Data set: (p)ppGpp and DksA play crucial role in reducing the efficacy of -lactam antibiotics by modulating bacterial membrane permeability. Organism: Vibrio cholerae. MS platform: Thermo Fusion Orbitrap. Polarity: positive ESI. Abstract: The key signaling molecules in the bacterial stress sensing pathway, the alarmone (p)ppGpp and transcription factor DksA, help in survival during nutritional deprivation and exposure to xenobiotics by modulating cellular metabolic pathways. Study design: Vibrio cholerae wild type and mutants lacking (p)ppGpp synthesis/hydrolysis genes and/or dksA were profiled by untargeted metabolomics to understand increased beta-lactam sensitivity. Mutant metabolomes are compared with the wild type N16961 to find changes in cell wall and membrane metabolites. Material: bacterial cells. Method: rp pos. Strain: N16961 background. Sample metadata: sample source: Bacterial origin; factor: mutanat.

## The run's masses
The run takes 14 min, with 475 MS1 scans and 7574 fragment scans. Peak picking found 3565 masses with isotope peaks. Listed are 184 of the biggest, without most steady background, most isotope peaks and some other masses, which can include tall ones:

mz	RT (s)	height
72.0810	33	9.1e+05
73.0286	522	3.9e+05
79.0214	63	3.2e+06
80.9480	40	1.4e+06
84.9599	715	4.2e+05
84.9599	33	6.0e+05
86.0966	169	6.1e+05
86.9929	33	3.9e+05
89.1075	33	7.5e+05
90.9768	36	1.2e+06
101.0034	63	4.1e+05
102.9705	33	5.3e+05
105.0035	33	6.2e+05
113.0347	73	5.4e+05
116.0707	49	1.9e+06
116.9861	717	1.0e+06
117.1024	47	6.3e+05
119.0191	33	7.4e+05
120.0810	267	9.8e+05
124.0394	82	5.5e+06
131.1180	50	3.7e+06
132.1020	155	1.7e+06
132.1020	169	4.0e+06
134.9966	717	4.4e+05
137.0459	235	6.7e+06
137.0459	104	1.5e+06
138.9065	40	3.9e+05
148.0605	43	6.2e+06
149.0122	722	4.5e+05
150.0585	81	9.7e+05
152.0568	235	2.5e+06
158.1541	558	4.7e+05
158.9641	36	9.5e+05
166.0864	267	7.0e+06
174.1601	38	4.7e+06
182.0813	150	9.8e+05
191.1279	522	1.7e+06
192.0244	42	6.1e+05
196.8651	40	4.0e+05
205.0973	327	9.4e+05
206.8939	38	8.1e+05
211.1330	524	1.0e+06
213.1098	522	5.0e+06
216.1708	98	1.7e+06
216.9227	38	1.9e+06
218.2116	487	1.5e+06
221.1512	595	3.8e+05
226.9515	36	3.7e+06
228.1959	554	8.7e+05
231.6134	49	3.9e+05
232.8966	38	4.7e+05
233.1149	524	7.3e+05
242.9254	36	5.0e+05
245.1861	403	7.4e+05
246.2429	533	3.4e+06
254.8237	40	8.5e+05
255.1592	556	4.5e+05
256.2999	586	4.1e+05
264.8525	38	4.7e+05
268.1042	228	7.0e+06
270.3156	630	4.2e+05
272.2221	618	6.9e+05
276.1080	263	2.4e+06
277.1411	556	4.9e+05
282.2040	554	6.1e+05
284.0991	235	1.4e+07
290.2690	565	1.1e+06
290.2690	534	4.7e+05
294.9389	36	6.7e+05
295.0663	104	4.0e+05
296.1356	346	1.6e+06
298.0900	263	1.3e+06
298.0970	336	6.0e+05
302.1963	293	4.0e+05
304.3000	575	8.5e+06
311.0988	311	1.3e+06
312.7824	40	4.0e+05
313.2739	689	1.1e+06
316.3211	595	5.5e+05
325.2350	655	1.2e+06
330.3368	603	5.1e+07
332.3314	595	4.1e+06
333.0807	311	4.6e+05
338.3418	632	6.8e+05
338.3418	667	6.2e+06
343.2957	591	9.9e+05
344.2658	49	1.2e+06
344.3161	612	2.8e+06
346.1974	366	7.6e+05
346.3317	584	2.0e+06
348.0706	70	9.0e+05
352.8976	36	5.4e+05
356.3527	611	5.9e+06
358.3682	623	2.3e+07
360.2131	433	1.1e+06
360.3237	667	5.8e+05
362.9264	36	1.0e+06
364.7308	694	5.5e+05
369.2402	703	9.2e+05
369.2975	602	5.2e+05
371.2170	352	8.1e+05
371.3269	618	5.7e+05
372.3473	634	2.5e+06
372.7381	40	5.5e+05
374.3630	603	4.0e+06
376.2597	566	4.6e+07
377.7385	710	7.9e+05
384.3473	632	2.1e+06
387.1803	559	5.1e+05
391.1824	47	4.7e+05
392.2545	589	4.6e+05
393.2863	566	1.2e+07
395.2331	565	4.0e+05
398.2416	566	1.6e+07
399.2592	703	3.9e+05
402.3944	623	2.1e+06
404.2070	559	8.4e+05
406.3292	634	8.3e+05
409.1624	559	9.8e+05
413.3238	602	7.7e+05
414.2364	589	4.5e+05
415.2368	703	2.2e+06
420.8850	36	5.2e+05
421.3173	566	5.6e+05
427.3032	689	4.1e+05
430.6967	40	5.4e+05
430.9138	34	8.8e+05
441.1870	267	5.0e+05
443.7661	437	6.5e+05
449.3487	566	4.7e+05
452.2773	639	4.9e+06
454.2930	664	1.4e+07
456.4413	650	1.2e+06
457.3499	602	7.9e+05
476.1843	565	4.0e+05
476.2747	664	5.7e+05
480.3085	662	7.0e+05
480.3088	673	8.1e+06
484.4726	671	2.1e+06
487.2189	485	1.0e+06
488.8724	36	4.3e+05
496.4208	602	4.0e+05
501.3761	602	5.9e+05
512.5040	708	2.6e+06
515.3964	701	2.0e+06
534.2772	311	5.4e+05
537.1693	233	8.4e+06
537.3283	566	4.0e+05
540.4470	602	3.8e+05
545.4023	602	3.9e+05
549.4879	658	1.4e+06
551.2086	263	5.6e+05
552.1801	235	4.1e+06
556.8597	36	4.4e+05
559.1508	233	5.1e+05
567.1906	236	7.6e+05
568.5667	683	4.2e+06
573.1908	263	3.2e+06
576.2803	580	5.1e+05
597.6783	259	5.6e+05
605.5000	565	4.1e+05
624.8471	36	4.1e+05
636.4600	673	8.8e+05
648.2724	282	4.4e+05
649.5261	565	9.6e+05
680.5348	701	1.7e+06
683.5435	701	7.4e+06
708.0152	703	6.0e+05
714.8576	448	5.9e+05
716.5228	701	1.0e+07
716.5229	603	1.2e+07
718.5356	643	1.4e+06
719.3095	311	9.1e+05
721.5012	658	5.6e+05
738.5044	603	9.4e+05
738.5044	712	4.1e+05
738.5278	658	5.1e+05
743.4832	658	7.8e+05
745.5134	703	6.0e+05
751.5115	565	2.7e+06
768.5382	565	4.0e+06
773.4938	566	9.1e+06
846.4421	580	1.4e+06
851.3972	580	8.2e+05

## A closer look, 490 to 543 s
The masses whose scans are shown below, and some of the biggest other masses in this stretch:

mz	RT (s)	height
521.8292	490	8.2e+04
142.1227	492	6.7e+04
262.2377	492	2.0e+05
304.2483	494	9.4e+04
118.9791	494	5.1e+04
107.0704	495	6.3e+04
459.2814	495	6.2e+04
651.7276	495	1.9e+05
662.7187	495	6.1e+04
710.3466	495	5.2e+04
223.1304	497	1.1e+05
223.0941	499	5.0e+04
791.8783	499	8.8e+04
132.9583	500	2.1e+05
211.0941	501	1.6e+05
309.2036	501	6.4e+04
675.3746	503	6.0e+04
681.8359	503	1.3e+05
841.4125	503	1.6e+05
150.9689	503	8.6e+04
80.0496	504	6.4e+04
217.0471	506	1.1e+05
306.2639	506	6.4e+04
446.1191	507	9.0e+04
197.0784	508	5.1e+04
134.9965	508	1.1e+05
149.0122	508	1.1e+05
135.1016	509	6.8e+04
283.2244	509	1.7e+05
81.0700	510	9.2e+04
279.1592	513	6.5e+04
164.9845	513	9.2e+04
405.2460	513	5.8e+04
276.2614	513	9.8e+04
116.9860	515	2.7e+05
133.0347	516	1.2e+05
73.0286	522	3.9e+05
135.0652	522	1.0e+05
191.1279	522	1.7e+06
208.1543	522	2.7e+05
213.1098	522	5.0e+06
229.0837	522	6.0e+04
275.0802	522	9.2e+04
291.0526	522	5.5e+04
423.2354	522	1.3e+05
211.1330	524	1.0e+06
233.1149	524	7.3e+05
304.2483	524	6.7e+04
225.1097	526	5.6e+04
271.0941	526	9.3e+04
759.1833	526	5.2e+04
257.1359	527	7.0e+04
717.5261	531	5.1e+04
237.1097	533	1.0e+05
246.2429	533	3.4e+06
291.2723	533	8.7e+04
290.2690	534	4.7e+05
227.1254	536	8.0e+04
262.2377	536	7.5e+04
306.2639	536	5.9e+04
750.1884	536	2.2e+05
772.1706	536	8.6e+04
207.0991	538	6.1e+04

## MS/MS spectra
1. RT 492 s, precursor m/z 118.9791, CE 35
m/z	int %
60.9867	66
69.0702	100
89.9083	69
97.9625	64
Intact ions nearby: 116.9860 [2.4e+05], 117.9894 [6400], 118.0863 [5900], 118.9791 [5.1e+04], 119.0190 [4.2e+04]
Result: Reads as inorganic or metal-containing ion.

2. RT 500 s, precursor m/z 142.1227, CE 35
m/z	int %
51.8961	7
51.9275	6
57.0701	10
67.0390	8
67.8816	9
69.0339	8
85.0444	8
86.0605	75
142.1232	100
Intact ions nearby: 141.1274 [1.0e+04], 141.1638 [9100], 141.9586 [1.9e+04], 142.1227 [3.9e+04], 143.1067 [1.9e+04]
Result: C8H16NO+; most likely C8H15NO as [M+H]+. No structure assigned.
Peaks:
m/z 142.1232 C8H16NO+ precursor
m/z 86.0605 C4H8NO+
m/z 69.0339 C4H5O+
m/z 57.0701 C4H9+
Chance of each structure for C8H15NO [M+H]+:
1-(2-methylpropyl)pyrrolidin-2-one, CC(C)CN1CCCC1=O, p=10%
1-butylpyrrolidin-2-one, CCCCN1CCCC1=O, p=9%
something else, p=81%

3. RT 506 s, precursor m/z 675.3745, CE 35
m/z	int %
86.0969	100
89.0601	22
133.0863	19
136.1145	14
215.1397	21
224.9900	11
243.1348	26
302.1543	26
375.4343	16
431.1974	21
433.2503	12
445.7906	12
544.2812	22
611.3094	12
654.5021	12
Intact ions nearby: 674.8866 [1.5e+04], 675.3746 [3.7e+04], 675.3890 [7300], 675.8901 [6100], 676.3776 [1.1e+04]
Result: Low-mass fragments fit 133.0863 C6H13O3+, 89.0601 C4H9O2+, 86.0969 C5H12N+. Possible markers: 133.0863 (polyethylene glycol unit), 89.0601 (polyethylene glycol unit), 86.0969 (leucine or isoleucine immonium).

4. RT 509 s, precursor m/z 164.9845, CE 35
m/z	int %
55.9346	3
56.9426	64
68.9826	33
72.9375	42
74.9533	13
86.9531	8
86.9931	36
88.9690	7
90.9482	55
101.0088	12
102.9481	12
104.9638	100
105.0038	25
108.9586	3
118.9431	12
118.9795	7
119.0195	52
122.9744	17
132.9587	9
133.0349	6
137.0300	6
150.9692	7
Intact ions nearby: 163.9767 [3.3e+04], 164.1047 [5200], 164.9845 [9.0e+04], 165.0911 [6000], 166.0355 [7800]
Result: Reads as inorganic or metal-containing ion.

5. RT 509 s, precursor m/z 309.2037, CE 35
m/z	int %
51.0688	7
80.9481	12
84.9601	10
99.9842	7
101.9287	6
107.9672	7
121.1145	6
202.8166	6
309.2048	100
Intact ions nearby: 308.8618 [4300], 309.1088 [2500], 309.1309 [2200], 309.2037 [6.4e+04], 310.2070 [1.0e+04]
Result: The ion is C16H30NaO4+. Another ion of the same compound would help confirm this.

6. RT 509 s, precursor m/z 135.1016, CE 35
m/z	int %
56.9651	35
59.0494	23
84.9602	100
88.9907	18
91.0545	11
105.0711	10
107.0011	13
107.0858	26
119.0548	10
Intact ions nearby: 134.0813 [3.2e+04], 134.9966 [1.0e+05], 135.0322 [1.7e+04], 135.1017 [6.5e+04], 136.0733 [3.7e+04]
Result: Best ion formula, uncertain: C6H15O3+. Much of the strong signal is not assigned to this ion. The spectrum may be mixed.

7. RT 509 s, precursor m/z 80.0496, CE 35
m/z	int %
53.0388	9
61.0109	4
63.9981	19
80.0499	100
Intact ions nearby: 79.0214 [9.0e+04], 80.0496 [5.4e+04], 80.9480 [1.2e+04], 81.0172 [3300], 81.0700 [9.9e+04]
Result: Best ion formula, uncertain: C5H6N+.

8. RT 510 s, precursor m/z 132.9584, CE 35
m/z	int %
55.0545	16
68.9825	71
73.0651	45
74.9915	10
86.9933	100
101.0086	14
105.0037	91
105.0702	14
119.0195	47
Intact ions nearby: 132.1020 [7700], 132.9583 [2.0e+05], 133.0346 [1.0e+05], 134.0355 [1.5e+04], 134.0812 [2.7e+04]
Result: Not annotated.

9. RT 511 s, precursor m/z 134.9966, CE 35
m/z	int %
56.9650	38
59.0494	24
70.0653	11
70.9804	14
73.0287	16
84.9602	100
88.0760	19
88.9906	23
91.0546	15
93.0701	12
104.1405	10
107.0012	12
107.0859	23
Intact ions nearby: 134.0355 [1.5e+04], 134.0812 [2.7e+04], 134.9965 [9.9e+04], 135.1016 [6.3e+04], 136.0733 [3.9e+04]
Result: Reads as metal adduct ion. The spectrum may be mixed.

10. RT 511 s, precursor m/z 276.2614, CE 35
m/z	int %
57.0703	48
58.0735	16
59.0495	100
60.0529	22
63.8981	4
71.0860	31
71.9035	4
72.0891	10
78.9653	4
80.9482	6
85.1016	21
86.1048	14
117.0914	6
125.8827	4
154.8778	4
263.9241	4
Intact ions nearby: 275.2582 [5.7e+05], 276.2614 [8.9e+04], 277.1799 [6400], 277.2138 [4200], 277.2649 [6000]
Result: C16H35O3+; most likely C16H34O3 as [M+H]+. No structure assigned. The selected precursor is its M+1 isotope peak.

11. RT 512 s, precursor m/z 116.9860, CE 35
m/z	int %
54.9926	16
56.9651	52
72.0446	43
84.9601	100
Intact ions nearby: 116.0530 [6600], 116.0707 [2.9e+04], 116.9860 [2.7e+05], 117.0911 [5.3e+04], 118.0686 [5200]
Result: Reads as inorganic or metal-containing ion.

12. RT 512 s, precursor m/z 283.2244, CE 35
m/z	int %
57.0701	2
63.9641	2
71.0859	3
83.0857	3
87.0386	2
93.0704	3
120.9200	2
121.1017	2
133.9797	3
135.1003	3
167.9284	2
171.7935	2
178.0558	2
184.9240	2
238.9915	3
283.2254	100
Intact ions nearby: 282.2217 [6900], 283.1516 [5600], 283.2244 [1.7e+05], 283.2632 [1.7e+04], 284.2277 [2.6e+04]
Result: The ion is C15H32NaO3+. Another ion of the same compound would help confirm this.

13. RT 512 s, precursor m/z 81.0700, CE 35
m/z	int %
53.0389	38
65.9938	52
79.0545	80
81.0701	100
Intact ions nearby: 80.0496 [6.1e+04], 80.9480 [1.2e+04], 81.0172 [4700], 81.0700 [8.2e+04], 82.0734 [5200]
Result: The ion is C6H9+. A better scan would help confirm this.

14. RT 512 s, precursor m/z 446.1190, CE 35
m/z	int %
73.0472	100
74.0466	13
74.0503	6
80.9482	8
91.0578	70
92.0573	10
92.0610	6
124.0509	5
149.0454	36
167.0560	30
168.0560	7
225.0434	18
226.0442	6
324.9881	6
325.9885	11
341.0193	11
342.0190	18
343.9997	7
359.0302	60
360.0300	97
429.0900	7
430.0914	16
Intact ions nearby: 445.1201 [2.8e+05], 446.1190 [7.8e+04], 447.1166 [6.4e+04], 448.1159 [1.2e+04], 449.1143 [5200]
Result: Reads as siloxane background ion.

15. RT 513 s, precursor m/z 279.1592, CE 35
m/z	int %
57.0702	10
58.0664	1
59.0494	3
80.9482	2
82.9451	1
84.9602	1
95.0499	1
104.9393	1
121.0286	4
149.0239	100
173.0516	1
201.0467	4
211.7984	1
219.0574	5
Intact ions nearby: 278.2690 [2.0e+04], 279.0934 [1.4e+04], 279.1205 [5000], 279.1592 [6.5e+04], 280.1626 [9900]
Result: Likely Dibutyl phthalate, CCCCOC(=O)c1ccccc1C(=O)OCCCC or a close isomer (C16H22O4, [M+H]+).
Peaks:
m/z 149.0239 C8H5O3+
m/z 57.0702 C4H9+

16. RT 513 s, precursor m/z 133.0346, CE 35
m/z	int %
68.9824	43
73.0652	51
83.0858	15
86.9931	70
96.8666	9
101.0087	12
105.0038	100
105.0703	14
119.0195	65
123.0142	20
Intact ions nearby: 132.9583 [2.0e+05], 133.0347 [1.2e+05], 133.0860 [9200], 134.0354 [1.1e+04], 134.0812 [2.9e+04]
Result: Likely magnesium adduct ion: MgC3H9O4+. The spectrum may be mixed.

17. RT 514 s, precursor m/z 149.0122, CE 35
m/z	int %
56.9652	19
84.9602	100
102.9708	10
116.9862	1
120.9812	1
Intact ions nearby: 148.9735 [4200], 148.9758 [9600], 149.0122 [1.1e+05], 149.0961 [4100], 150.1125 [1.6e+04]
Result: Likely calcium adduct ion: CaC3H9O4+.

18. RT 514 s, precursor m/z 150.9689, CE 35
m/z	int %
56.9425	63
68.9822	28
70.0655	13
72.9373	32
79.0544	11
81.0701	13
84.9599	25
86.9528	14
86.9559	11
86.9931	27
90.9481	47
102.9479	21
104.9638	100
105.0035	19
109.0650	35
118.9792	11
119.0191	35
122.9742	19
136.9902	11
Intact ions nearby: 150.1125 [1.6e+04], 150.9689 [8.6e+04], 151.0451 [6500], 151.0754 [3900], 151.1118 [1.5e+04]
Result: Reads as inorganic or metal-containing ion.

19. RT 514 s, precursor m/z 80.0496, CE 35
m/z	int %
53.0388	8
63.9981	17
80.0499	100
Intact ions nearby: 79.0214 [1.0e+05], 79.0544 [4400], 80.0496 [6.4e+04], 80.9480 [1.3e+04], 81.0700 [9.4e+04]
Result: Best ion formula, uncertain: C5H6N+. May be an in-source fragment.

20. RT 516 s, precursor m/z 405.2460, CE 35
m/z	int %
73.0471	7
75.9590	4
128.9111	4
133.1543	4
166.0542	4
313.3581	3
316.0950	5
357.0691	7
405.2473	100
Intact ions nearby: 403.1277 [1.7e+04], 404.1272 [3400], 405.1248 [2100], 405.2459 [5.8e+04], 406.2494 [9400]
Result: Best ion formula, uncertain: C18H38NaO8+. Another ion of the same compound would help confirm this.

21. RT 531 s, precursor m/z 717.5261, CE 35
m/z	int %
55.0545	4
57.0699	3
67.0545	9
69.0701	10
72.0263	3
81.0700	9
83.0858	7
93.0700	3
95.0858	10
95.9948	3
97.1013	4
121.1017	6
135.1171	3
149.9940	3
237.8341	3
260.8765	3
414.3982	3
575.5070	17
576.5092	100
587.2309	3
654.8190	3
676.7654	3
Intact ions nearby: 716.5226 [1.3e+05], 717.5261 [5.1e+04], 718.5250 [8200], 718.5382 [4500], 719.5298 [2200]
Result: The ion is C39H75NO8P+. The selected precursor is its M+1 isotope peak.

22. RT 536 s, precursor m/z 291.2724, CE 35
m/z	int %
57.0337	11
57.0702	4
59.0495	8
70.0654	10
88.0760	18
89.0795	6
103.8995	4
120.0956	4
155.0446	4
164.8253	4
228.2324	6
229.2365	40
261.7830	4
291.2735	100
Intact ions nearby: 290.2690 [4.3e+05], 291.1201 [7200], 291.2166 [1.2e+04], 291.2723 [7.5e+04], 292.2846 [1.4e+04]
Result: Best ion formula, uncertain: C16H36NO3+. The selected precursor is its M+1 isotope peak.

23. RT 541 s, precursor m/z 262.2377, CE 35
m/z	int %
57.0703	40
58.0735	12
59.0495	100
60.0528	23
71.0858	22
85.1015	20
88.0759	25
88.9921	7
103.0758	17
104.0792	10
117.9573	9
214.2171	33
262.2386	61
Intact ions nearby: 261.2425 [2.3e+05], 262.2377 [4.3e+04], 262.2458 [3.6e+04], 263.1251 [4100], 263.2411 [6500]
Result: Best ion formula, uncertain: C14H32NO3+.
Peaks:
m/z 262.2386 C14H32NO3+ precursor
m/z 214.2171 C13H28NO+
m/z 103.0758 C5H11O2+
m/z 88.0759 C4H10NO+
m/z 85.1015 C6H13+
m/z 71.0858 C5H11+
m/z 59.0495 C3H7O+
m/z 57.0703 C4H9+

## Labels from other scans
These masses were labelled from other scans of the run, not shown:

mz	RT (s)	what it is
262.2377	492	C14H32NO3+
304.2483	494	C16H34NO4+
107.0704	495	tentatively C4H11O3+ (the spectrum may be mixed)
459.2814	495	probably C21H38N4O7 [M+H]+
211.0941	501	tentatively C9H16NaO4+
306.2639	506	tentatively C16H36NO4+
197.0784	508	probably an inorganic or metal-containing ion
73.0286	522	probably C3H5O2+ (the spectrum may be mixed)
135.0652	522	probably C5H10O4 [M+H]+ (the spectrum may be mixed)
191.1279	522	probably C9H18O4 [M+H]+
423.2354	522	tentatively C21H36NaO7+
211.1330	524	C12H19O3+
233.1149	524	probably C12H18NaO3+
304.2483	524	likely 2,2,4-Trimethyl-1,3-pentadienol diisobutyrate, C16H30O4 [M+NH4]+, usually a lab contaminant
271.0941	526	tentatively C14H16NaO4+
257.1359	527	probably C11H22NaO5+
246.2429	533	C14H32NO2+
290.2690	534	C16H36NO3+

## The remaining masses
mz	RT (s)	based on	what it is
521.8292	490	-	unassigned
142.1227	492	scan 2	probably C8H15NO [M+H]+
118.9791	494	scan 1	probably an inorganic or metal-containing ion
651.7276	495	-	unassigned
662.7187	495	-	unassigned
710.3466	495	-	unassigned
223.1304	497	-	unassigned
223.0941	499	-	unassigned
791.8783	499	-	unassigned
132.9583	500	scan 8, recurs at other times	unassigned (perhaps background, or a peak's tail)
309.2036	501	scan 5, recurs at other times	probably C16H30NaO4+ (perhaps background, or a peak's tail)
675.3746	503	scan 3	unassigned
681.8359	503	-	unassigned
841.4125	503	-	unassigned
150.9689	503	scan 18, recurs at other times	probably an inorganic or metal-containing ion (perhaps background, or a peak's tail)
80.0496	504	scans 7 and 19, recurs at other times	tentatively C5H6N+ (perhaps background, or a peak's tail)
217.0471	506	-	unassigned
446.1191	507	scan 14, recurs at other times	probably a siloxane background ion (perhaps background, or a peak's tail)
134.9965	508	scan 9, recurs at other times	probably a metal adduct ion (perhaps background, or a peak's tail)
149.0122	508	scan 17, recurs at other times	probably a calcium adduct ion (perhaps background, or a peak's tail)
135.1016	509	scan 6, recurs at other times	tentatively C6H15O3+ (the spectrum may be mixed) (perhaps background, or a peak's tail)
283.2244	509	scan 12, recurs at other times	probably C15H32NaO3+ (perhaps background, or a peak's tail)
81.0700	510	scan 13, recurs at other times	probably C6H9+ (perhaps background, or a peak's tail)
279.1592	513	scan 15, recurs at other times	likely Dibutyl phthalate or an isomer, C16H22O4 [M+H]+, usually a lab contaminant (perhaps background, or a peak's tail)
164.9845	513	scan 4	probably an inorganic or metal-containing ion
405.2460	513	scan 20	tentatively C18H38NaO8+
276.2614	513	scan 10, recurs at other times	perhaps an isotope peak of C16H35O3+ (perhaps background, or a peak's tail)
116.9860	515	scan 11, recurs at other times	probably an inorganic or metal-containing ion (perhaps background, or a peak's tail)
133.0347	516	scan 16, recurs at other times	probably a magnesium adduct ion (perhaps background, or a peak's tail)
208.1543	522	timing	probably [M+NH4]+ of the molecule that gives 191.1279 (C9H18O4)
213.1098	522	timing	probably [M+Na]+ of the molecule that gives 191.1279 (C9H18O4)
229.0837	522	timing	probably [M+K]+ of the molecule that gives 191.1279 (C9H18O4)
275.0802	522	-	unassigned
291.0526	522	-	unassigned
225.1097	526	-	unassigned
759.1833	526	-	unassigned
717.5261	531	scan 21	perhaps an isotope peak of C39H75NO8P+
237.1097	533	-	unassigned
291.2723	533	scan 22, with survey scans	probably an isotope peak of 290.2690
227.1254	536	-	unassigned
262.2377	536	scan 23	tentatively C14H32NO3+
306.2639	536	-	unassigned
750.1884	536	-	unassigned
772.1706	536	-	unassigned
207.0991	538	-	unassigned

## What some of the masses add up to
- At 522 s, 4 masses probably come from one molecule, C9H18O4: 191.1279 [M+H]+, 213.1098 [M+Na]+, 208.1543 [M+NH4]+ and 229.0837 [M+K]+.